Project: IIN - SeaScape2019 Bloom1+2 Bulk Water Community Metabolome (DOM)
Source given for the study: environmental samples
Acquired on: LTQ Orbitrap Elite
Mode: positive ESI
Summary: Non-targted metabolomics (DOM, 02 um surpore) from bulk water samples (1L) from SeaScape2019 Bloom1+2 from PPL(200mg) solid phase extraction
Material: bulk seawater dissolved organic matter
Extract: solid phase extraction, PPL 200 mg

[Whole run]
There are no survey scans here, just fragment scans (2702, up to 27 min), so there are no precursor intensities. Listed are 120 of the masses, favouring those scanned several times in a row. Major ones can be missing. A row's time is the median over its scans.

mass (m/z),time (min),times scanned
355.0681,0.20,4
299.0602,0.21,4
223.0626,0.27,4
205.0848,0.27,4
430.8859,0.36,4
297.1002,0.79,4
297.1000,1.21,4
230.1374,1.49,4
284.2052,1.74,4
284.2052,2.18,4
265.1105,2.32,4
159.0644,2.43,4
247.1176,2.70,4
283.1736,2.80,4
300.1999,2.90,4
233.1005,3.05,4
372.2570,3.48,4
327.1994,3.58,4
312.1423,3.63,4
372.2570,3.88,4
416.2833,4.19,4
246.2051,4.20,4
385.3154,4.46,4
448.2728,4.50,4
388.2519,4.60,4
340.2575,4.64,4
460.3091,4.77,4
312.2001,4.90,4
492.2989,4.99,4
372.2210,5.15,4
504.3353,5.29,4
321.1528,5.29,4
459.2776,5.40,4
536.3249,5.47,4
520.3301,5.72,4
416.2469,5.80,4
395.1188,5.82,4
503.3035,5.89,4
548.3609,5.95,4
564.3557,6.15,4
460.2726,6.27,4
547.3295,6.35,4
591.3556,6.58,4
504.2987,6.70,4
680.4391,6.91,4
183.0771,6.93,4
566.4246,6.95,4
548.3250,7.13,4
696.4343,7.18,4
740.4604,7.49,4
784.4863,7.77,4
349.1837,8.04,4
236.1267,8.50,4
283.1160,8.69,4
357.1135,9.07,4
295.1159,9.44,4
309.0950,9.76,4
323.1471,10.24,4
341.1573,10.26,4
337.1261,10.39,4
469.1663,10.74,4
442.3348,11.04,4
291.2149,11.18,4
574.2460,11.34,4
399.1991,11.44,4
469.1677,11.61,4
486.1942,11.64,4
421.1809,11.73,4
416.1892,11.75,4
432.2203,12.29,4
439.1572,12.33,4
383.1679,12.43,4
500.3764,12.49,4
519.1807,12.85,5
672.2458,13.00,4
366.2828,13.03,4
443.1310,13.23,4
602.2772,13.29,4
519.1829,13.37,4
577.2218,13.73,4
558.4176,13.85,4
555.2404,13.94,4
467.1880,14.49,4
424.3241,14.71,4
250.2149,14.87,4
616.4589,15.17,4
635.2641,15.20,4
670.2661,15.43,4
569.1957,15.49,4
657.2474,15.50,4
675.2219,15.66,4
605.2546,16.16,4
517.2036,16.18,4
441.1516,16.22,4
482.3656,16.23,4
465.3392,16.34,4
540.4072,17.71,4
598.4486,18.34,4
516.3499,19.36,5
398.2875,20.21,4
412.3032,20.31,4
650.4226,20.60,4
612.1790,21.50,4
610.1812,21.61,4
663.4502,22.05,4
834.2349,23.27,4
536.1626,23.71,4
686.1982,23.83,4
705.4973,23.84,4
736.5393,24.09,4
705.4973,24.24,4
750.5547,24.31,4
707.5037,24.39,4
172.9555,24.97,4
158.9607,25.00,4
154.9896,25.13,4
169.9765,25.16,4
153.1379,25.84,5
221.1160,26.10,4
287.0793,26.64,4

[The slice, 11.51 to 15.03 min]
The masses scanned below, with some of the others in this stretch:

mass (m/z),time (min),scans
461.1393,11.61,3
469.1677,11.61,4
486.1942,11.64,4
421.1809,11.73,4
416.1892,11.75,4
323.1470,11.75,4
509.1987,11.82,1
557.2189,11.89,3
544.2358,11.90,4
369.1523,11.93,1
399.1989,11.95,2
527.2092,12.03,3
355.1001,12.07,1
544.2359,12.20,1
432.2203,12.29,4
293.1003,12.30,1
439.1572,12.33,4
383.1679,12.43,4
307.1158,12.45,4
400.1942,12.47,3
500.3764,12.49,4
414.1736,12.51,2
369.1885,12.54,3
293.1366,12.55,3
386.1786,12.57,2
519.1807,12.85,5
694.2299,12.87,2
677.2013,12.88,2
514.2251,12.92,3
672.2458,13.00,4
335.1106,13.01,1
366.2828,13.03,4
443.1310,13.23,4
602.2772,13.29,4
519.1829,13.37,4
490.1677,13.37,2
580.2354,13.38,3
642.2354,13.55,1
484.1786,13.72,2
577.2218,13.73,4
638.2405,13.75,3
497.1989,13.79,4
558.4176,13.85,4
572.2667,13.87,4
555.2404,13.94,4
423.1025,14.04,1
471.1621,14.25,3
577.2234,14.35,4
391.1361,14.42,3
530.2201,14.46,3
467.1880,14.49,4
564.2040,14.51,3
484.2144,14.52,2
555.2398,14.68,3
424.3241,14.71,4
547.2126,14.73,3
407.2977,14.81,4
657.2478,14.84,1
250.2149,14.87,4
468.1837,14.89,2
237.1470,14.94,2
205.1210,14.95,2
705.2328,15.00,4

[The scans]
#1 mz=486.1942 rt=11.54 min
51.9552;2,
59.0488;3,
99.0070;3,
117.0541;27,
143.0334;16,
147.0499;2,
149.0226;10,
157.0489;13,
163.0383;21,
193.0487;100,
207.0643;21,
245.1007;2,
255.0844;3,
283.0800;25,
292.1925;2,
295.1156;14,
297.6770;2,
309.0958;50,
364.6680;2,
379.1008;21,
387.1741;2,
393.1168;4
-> C22H32NO11+; most likely C22H28O11 as [M+NH4]+. No structure assigned. Confidence 0.91.
Assigned peaks:
  117.0541 = C5H9O3+
  143.0334 = C6H7O4+
  149.0226 = C8H5O3+
  157.0489 = C7H9O4+
  163.0383 = C9H7O3+
  193.0487 = C10H9O4+
  207.0643 = C11H11O4+
  283.0800 = C13H15O7+
  295.1156 = C15H19O6+
  309.0958 = C15H17O7+
  393.1168 = C19H21O9+

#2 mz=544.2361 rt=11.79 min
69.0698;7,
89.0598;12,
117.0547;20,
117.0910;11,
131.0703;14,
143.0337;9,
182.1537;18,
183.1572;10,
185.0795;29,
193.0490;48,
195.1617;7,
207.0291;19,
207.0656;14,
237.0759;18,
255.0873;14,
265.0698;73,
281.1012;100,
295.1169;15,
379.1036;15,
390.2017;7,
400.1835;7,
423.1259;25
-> C25H38NO12+; most likely C25H34O12 as [M+NH4]+. No structure assigned. Confidence 0.91.
Assigned peaks:
  69.0698 = C5H9+
  89.0598 = C4H9O2+
  117.0547 = C5H9O3+
  117.0910 = C6H13O2+
  131.0703 = C6H11O3+
  143.0337 = C6H7O4+
  182.1537 = C11H20NO+
  185.0795 = C9H13O4+
  193.0490 = C10H9O4+
  255.0873 = C15H13NO3+•
  265.0698 = C13H13O6+
  281.1012 = C14H17O6+
  295.1169 = C15H19O6+

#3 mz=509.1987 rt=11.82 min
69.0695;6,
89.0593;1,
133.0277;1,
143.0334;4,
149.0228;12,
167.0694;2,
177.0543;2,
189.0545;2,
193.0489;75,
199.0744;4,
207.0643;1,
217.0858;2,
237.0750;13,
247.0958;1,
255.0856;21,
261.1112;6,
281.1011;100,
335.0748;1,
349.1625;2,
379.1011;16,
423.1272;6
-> Ion formula C25H33O11+; adduct and structure open. Confidence 0.97.
Assigned peaks:
  69.0695 = C5H9+
  149.0228 = C8H5O3+
  193.0489 = C10H9O4+
  237.0750 = C12H13O5+
  255.0856 = C12H15O6+
  261.1112 = C15H17O4+
  281.1011 = C14H17O6+
  379.1011 = C18H19O9+
  423.1272 = C20H23O10+ (loss of C5H10O)

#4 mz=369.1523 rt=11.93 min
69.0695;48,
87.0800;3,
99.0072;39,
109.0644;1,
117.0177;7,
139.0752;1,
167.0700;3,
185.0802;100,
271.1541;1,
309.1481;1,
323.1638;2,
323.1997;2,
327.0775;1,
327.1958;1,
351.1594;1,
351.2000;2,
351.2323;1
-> Ion formula C18H25O8+; adduct and structure open. Confidence 0.95.
Assigned peaks:
  69.0695 = C5H9+
  99.0072 = C4H3O3+
  117.0177 = C4H5O4+
  185.0802 = C9H13O4+

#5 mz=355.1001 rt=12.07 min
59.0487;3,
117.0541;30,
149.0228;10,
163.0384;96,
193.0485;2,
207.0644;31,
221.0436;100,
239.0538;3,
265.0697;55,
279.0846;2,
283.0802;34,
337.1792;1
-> Ion formula C16H19O9+; adduct and structure open. Confidence 0.99.
Assigned peaks:
  117.0541 = C5H9O3+
  149.0228 = C8H5O3+
  163.0384 = C9H7O3+
  207.0644 = C11H11O4+
  221.0436 = C11H9O5+
  265.0697 = C13H13O6+ (loss of C3H6O3)
  283.0802 = C13H15O7+ (loss of C3H4O2)

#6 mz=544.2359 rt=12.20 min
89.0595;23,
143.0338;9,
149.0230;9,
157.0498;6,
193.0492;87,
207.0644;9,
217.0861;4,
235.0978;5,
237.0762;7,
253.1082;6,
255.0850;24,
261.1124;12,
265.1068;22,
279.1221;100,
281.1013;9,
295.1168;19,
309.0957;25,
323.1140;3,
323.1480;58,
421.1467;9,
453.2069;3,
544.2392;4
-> C25H38NO12+; most likely C25H34O12 as [M+NH4]+. No structure assigned. Confidence 0.95.
Assigned peaks:
  89.0595 = C4H9O2+
  143.0338 = C6H7O4+
  149.0230 = C8H5O3+
  157.0498 = C7H9O4+
  193.0492 = C10H9O4+
  207.0644 = C11H11O4+
  217.0861 = C13H13O3+
  255.0850 = C12H15O6+
  265.1068 = C14H17O5+
  279.1221 = C15H19O5+
  281.1013 = C14H17O6+
  295.1168 = C15H19O6+
  309.0957 = C15H17O7+
  323.1480 = C17H23O6+
  544.2392 = C25H38NO12+ precursor

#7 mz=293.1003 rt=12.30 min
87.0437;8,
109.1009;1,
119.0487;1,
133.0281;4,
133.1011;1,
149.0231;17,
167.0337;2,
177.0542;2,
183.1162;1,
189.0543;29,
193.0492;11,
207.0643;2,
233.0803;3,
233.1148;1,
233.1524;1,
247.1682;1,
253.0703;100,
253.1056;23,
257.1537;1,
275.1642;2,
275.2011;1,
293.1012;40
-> Ion formula C15H17O6+; adduct and structure open. Confidence 0.98.
Assigned peaks:
  87.0437 = C4H7O2+
  133.0281 = C8H5O2+
  149.0231 = C8H5O3+
  189.0543 = C11H9O3+
  193.0492 = C10H9O4+
  253.0703 = C12H13O6+ (loss of C3H4)
  293.1012 = C15H17O6+ precursor

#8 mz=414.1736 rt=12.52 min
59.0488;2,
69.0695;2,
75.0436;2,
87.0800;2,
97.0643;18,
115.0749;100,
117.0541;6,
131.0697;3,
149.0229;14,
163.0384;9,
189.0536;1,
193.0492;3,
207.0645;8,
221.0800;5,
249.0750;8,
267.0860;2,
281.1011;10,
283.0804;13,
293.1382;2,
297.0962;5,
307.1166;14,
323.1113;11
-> C19H28NO9+; most likely C19H24O9 as [M+NH4]+. No structure assigned. Confidence 0.94. Class: Benzene and substituted derivatives.
Assigned peaks:
  97.0643 = C6H9O+
  115.0749 = C6H11O2+
  117.0541 = C5H9O3+
  149.0229 = C8H5O3+
  163.0384 = C9H7O3+
  207.0645 = C11H11O4+
  221.0800 = C12H13O4+
  249.0750 = C13H13O5+
  281.1011 = C14H17O6+
  283.0804 = C13H15O7+
  297.0962 = C14H17O7+
  307.1166 = C16H19O6+
  323.1113 = C16H19O7+ (loss of C3H9NO2)

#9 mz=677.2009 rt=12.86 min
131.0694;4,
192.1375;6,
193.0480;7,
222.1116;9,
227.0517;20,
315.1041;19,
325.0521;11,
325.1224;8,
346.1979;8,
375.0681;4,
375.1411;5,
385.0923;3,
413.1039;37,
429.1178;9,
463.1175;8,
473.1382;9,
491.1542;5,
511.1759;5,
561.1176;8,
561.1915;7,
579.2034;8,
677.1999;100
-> C30H38NaO16+; most likely C30H38O16 as [M+Na]+. No structure assigned. Confidence 0.95.
Assigned peaks:
  131.0694 = C6H11O3+
  193.0480 = C10H9O4+
  227.0517 = C8H12NaO6+
  315.1041 = C12H20NaO8+
  325.0521 = C12H14NaO9+
  375.0681 = C16H16NaO9+
  413.1039 = C16H22NaO11+
  429.1178 = C22H21O9+
  491.1542 = C24H27O11+
  511.1759 = C22H32NaO12+
  561.1176 = C24H26NaO14+
  561.1915 = C26H34NaO12+
  677.1999 = C30H38NaO16+ precursor

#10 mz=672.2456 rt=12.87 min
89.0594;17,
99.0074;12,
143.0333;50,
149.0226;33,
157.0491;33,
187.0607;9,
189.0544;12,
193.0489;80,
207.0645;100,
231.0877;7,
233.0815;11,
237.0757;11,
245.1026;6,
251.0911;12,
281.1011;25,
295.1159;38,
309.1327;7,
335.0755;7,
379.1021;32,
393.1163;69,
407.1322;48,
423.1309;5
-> C30H42NO16+; most likely C30H38O16 as [M+NH4]+. No structure assigned. Confidence 0.80.
Assigned peaks:
  89.0594 = C4H9O2+
  99.0074 = C4H3O3+
  143.0333 = C6H7O4+
  149.0226 = C8H5O3+
  157.0491 = C7H9O4+
  189.0544 = C11H9O3+
  193.0489 = C10H9O4+
  207.0645 = C11H11O4+
  237.0757 = C12H13O5+
  251.0911 = C13H15O5+
  281.1011 = C14H17O6+
  295.1159 = C15H19O6+
  309.1327 = C16H21O6+
  335.0755 = C16H15O8+
  379.1021 = C18H19O9+
  393.1163 = C19H21O9+
  407.1322 = C20H23O9+

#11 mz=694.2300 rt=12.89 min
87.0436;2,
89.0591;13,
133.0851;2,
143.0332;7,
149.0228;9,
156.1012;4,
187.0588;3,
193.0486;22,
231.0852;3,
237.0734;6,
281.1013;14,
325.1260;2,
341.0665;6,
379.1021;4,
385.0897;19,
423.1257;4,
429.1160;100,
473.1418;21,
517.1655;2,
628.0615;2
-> C32H40NO16+; most likely C32H36O16 as [M+NH4]+. No structure assigned. Confidence 0.95. Class: Carboxylic acids and derivatives.
Assigned peaks:
  89.0591 = C4H9O2+
  143.0332 = C6H7O4+
  149.0228 = C8H5O3+
  193.0486 = C10H9O4+
  281.1013 = C14H17O6+
  385.0897 = C20H17O8+
  423.1257 = C20H23O10+
  429.1160 = C22H21O9+
  473.1418 = C24H25O10+

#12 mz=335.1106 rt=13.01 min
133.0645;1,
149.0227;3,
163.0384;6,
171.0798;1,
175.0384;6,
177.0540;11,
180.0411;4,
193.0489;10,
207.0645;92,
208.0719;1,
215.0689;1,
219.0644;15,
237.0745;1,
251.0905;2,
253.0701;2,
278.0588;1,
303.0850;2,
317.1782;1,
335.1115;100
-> Ion formula C17H19O7+; adduct and structure open. Confidence 0.99.
Assigned peaks:
  163.0384 = C9H7O3+
  175.0384 = C10H7O3+
  177.0540 = C10H9O3+
  193.0489 = C10H9O4+
  207.0645 = C11H11O4+
  219.0644 = C12H11O4+
  335.1115 = C17H19O7+ precursor

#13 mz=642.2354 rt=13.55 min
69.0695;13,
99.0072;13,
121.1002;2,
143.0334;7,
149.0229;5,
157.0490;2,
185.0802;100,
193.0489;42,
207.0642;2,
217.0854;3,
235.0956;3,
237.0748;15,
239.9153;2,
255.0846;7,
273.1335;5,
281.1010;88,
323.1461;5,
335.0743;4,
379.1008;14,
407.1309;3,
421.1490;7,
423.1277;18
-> C29H40NO15+; most likely C29H36O15 as [M+NH4]+. No structure assigned. Confidence 0.87. Class: Carboxylic acids and derivatives.
Assigned peaks:
  69.0695 = C5H9+
  99.0072 = C4H3O3+
  143.0334 = C6H7O4+
  149.0229 = C8H5O3+
  185.0802 = C9H13O4+
  193.0489 = C10H9O4+
  237.0748 = C12H13O5+
  255.0846 = C12H15O6+
  281.1010 = C14H17O6+
  379.1008 = C18H19O9+
  421.1490 = C21H25O9+
  423.1277 = C20H23O10+

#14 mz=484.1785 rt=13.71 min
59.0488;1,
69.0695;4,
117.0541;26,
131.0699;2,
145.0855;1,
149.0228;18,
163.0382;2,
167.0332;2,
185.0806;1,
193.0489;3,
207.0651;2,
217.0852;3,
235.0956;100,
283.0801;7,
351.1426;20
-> Best ion formula, uncertain: C22H30NO11+. Confidence 0.85.
Assigned peaks:
  69.0695 = C5H9+
  117.0541 = C5H9O3+
  149.0228 = C8H5O3+
  235.0956 = C13H15O4+
  283.0801 = C13H15O7+
  351.1426 = C18H23O7+

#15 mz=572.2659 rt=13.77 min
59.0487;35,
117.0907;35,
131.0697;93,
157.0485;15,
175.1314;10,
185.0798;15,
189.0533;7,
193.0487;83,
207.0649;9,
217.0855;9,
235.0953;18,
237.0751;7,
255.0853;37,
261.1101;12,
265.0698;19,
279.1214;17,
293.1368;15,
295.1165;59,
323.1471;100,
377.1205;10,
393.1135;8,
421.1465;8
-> C27H42NO12+; most likely C27H38O12 as [M+NH4]+. No structure assigned. Confidence 0.92.
Assigned peaks:
  59.0487 = C3H7O+
  117.0907 = C6H13O2+
  131.0697 = C6H11O3+
  157.0485 = C7H9O4+
  175.1314 = C9H19O3+
  185.0798 = C9H13O4+
  189.0533 = C11H9O3+
  193.0487 = C10H9O4+
  207.0649 = C11H11O4+
  217.0855 = C13H13O3+
  235.0953 = C13H15O4+
  237.0751 = C12H13O5+
  255.0853 = C12H15O6+
  265.0698 = C13H13O6+
  279.1214 = C15H19O5+
  293.1368 = C16H21O5+
  295.1165 = C15H19O6+
  323.1471 = C17H23O6+

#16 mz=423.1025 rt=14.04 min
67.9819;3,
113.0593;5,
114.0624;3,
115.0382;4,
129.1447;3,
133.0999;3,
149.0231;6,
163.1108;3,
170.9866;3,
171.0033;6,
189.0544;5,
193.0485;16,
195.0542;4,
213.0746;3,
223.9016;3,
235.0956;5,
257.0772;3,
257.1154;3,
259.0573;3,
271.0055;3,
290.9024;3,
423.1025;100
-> Ion formula C21H20NaO8+; adduct and structure open. Confidence 0.95.
Assigned peaks:
  113.0593 = C6H9O2+
  115.0382 = C5H7O3+
  133.0999 = C10H13+
  149.0231 = C8H5O3+
  163.1108 = C11H15O+
  189.0544 = C11H9O3+
  193.0485 = C10H9O4+
  213.0746 = C10H13O5+
  235.0956 = C13H15O4+
  257.0772 = C13H14NaO4+
  257.1154 = C16H17O3+
  259.0573 = C12H12NaO5+
  423.1025 = C21H20NaO8+ precursor

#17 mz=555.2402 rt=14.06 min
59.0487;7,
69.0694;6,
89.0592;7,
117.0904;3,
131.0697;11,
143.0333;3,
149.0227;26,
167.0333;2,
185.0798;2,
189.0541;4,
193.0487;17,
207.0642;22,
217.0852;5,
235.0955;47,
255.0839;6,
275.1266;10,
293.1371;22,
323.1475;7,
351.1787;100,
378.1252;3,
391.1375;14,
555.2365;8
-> This mass peaks at the same time as that of scan 15, and together they fit one molecule, C27H38O12, as [M+NH4]+ there and [M+H]+ here. The ion is then C27H39O12+.
Assigned peaks:
  59.0487 = C3H7O+
  69.0694 = C5H9+
  89.0592 = C4H9O2+
  131.0697 = C6H11O3+
  149.0227 = C8H5O3+
  193.0487 = C10H9O4+
  207.0642 = C11H11O4+
  217.0852 = C13H13O3+
  235.0955 = C13H15O4+
  275.1266 = C16H19O4+
  293.1371 = C16H21O5+
  323.1475 = C17H23O6+
  351.1787 = C19H27O6+
  391.1375 = C20H23O8+
  555.2365 = C27H39O12+ precursor

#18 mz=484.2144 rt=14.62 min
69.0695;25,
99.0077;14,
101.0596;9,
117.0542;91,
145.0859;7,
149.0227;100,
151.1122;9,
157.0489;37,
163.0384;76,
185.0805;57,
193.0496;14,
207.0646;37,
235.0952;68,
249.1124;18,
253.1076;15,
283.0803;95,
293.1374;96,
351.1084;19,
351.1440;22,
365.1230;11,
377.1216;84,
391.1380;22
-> Ion formula C23H34NO10+; adduct and structure open. Confidence 0.97.
Assigned peaks:
  69.0695 = C5H9+
  99.0077 = C4H3O3+
  101.0596 = C5H9O2+
  117.0542 = C5H9O3+
  145.0859 = C7H13O3+
  149.0227 = C8H5O3+
  157.0489 = C7H9O4+
  163.0384 = C9H7O3+
  185.0805 = C9H13O4+
  193.0496 = C10H9O4+
  207.0646 = C11H11O4+
  235.0952 = C13H15O4+
  283.0803 = C13H15O7+
  293.1374 = C16H21O5+
  351.1084 = C20H17NO5+•
  351.1440 = C21H21NO4+•
  365.1230 = C18H21O8+
  391.1380 = C20H23O8+

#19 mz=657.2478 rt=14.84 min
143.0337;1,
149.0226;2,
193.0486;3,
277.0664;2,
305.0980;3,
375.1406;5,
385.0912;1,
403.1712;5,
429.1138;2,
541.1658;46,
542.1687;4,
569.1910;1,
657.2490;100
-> C32H42NaO13+; most likely C32H42O13 as [M+Na]+. No structure assigned. Confidence 0.97.
Assigned peaks:
  149.0226 = C8H5O3+
  193.0486 = C10H9O4+
  277.0664 = C12H14NaO6+
  305.0980 = C14H18NaO6+
  375.1406 = C18H24NaO7+
  403.1712 = C20H28NaO7+
  429.1138 = C20H22NaO9+
  541.1658 = C26H30NaO11+
  657.2490 = C32H42NaO13+ precursor

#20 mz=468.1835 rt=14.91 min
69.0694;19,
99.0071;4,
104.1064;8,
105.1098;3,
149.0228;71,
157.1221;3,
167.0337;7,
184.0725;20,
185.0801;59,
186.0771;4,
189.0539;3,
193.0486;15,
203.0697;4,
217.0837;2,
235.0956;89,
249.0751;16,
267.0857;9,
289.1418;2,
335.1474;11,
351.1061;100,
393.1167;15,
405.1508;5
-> C22H30NO10+; most likely C22H26O10 as [M+NH4]+. No structure assigned. Confidence 0.93. Class: Carboxylic acids and derivatives.
Assigned peaks:
  69.0694 = C5H9+
  99.0071 = C4H3O3+
  149.0228 = C8H5O3+
  167.0337 = C8H7O4+
  185.0801 = C9H13O4+
  193.0486 = C10H9O4+
  235.0956 = C13H15O4+
  249.0751 = C13H13O5+
  267.0857 = C13H15O6+
  335.1474 = C18H23O6+
  351.1061 = C17H19O8+
  393.1167 = C19H21O9+ (loss of C3H9NO)

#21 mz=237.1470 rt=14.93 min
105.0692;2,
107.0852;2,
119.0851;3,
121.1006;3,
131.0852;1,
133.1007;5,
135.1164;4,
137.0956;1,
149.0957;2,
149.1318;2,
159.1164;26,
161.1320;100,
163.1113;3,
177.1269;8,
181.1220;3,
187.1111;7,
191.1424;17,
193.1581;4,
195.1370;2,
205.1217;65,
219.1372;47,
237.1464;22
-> Ion formula C14H21O3+; adduct and structure open. Confidence 1.00.
Assigned peaks:
  133.1007 = C10H13+
  135.1164 = C10H15+
  159.1164 = C12H15+ (loss of C2H6O3)
  161.1320 = C12H17+ (loss of C2H4O3)
  177.1269 = C12H17O+ (loss of C2H4O2)
  187.1111 = C13H15O+
  191.1424 = C13H19O+ (loss of CH2O2)
  205.1217 = C13H17O2+ (loss of CH4O)
  219.1372 = C14H19O2+ (loss of H2O)
  237.1464 = C14H21O3+ precursor

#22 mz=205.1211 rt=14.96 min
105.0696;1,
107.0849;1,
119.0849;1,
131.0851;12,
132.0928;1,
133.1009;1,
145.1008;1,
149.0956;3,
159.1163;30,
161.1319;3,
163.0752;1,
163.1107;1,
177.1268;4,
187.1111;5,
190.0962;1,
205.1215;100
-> Ion formula C13H17O2+; adduct and structure open. Confidence 1.00.
Assigned peaks:
  119.0849 = C9H11+ (loss of C4H6O2)
  131.0851 = C10H11+ (loss of C3H6O2)
  149.0956 = C10H13O+ (loss of C3H4O)
  159.1163 = C12H15+ (loss of CH2O2)
  161.1319 = C12H17+ (loss of CO2)
  177.1268 = C12H17O+ (loss of CO)
  187.1111 = C13H15O+ (loss of H2O)
  205.1215 = C13H17O2+ precursor

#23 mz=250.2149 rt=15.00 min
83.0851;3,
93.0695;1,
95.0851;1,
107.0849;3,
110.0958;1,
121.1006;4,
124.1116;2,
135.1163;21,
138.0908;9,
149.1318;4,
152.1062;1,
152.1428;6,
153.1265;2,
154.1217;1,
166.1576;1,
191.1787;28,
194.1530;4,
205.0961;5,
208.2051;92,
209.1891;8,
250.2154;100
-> Ion formula C16H28NO+; adduct and structure open. Confidence 0.99.
Assigned peaks:
  135.1163 = C10H15+
  138.0908 = C8H12NO+
  152.1428 = C10H18N+ (loss of C6H10O)
  191.1787 = C14H23+ (loss of C2H5NO)
  194.1530 = C12H20NO+ (loss of C4H8)
  208.2051 = C14H26N+ (loss of C2H2O)
  209.1891 = C14H25O+ (loss of C2H3N)
  250.2154 = C16H28NO+ precursor

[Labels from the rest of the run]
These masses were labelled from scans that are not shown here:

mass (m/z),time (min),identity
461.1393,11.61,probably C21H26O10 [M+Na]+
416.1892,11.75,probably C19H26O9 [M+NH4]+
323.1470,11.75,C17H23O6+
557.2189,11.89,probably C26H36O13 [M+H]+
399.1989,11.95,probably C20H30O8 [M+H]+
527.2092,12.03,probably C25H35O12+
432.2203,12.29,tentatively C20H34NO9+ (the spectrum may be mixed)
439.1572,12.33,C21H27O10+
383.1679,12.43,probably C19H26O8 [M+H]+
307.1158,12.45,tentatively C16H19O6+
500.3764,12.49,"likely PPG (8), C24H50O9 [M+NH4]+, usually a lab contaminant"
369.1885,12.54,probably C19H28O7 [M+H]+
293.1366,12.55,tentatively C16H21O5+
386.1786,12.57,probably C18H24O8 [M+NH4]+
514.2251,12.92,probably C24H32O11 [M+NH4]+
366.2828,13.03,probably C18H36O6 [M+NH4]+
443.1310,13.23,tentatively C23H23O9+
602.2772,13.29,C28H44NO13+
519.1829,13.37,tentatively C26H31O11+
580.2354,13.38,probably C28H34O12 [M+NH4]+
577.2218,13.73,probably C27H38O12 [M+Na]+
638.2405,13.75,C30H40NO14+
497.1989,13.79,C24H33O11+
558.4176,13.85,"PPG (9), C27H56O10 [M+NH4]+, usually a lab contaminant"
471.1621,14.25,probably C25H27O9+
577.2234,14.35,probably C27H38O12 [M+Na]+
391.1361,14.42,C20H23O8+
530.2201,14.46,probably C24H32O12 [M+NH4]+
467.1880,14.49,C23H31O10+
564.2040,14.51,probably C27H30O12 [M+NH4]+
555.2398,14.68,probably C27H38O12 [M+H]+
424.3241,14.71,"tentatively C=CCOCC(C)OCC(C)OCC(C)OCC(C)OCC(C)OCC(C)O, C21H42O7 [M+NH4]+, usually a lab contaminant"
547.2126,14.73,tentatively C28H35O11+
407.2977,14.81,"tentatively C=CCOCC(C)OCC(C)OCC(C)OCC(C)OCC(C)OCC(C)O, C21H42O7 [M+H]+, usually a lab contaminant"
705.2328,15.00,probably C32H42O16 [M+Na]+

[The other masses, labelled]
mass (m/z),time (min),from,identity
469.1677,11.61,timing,probably [M+H]+ of the molecule that gives 486.1942 (C22H28O11)
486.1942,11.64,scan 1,probably C22H28O11 [M+NH4]+
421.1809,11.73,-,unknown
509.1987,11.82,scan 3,C25H33O11+
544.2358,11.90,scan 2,probably C25H34O12 [M+NH4]+
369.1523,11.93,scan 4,C18H25O8+
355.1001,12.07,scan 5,C16H19O9+
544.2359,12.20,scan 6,probably C25H34O12 [M+NH4]+
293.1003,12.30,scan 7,C15H17O6+
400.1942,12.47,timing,probably [M+NH4]+ of the molecule that gives 383.1679 (C19H26O8)
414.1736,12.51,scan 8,probably C19H24O9 [M+NH4]+
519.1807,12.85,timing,probably [M+Na]+ of the molecule that gives 514.2251 (C24H32O11)
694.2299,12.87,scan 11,probably C32H36O16 [M+NH4]+
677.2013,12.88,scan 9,probably C30H38O16 [M+Na]+
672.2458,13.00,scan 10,probably C30H38O16 [M+NH4]+
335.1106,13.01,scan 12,C17H19O7+
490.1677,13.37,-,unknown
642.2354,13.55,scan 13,probably C29H36O15 [M+NH4]+
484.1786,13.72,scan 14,tentatively C22H30NO11+
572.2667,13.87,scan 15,probably C27H38O12 [M+NH4]+
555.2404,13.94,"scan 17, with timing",probably [M+H]+ of the molecule that gives 572.2667 (C27H38O12)
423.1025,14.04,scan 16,C21H20NaO8+
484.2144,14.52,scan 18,C23H34NO10+
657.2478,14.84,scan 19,probably C32H42O13 [M+Na]+
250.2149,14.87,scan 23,C16H28NO+
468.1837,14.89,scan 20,probably C22H26O10 [M+NH4]+
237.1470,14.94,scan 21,C14H21O3+
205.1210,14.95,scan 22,C13H17O2+

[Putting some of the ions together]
- At 11.64 min, 2 masses probably come from one molecule, C22H28O11: 486.1942 [M+NH4]+ and 469.1677 [M+H]+.
- At 12.43 min, 2 masses probably come from one molecule, C19H26O8: 383.1679 [M+H]+ and 400.1942 [M+NH4]+.
- At 12.92 min, 2 masses probably come from one molecule, C24H32O11: 514.2251 [M+NH4]+ and 519.1807 [M+Na]+.
- At 13.87 min, 2 masses probably come from one molecule, C27H38O12: 572.2667 [M+NH4]+ and 555.2404 [M+H]+.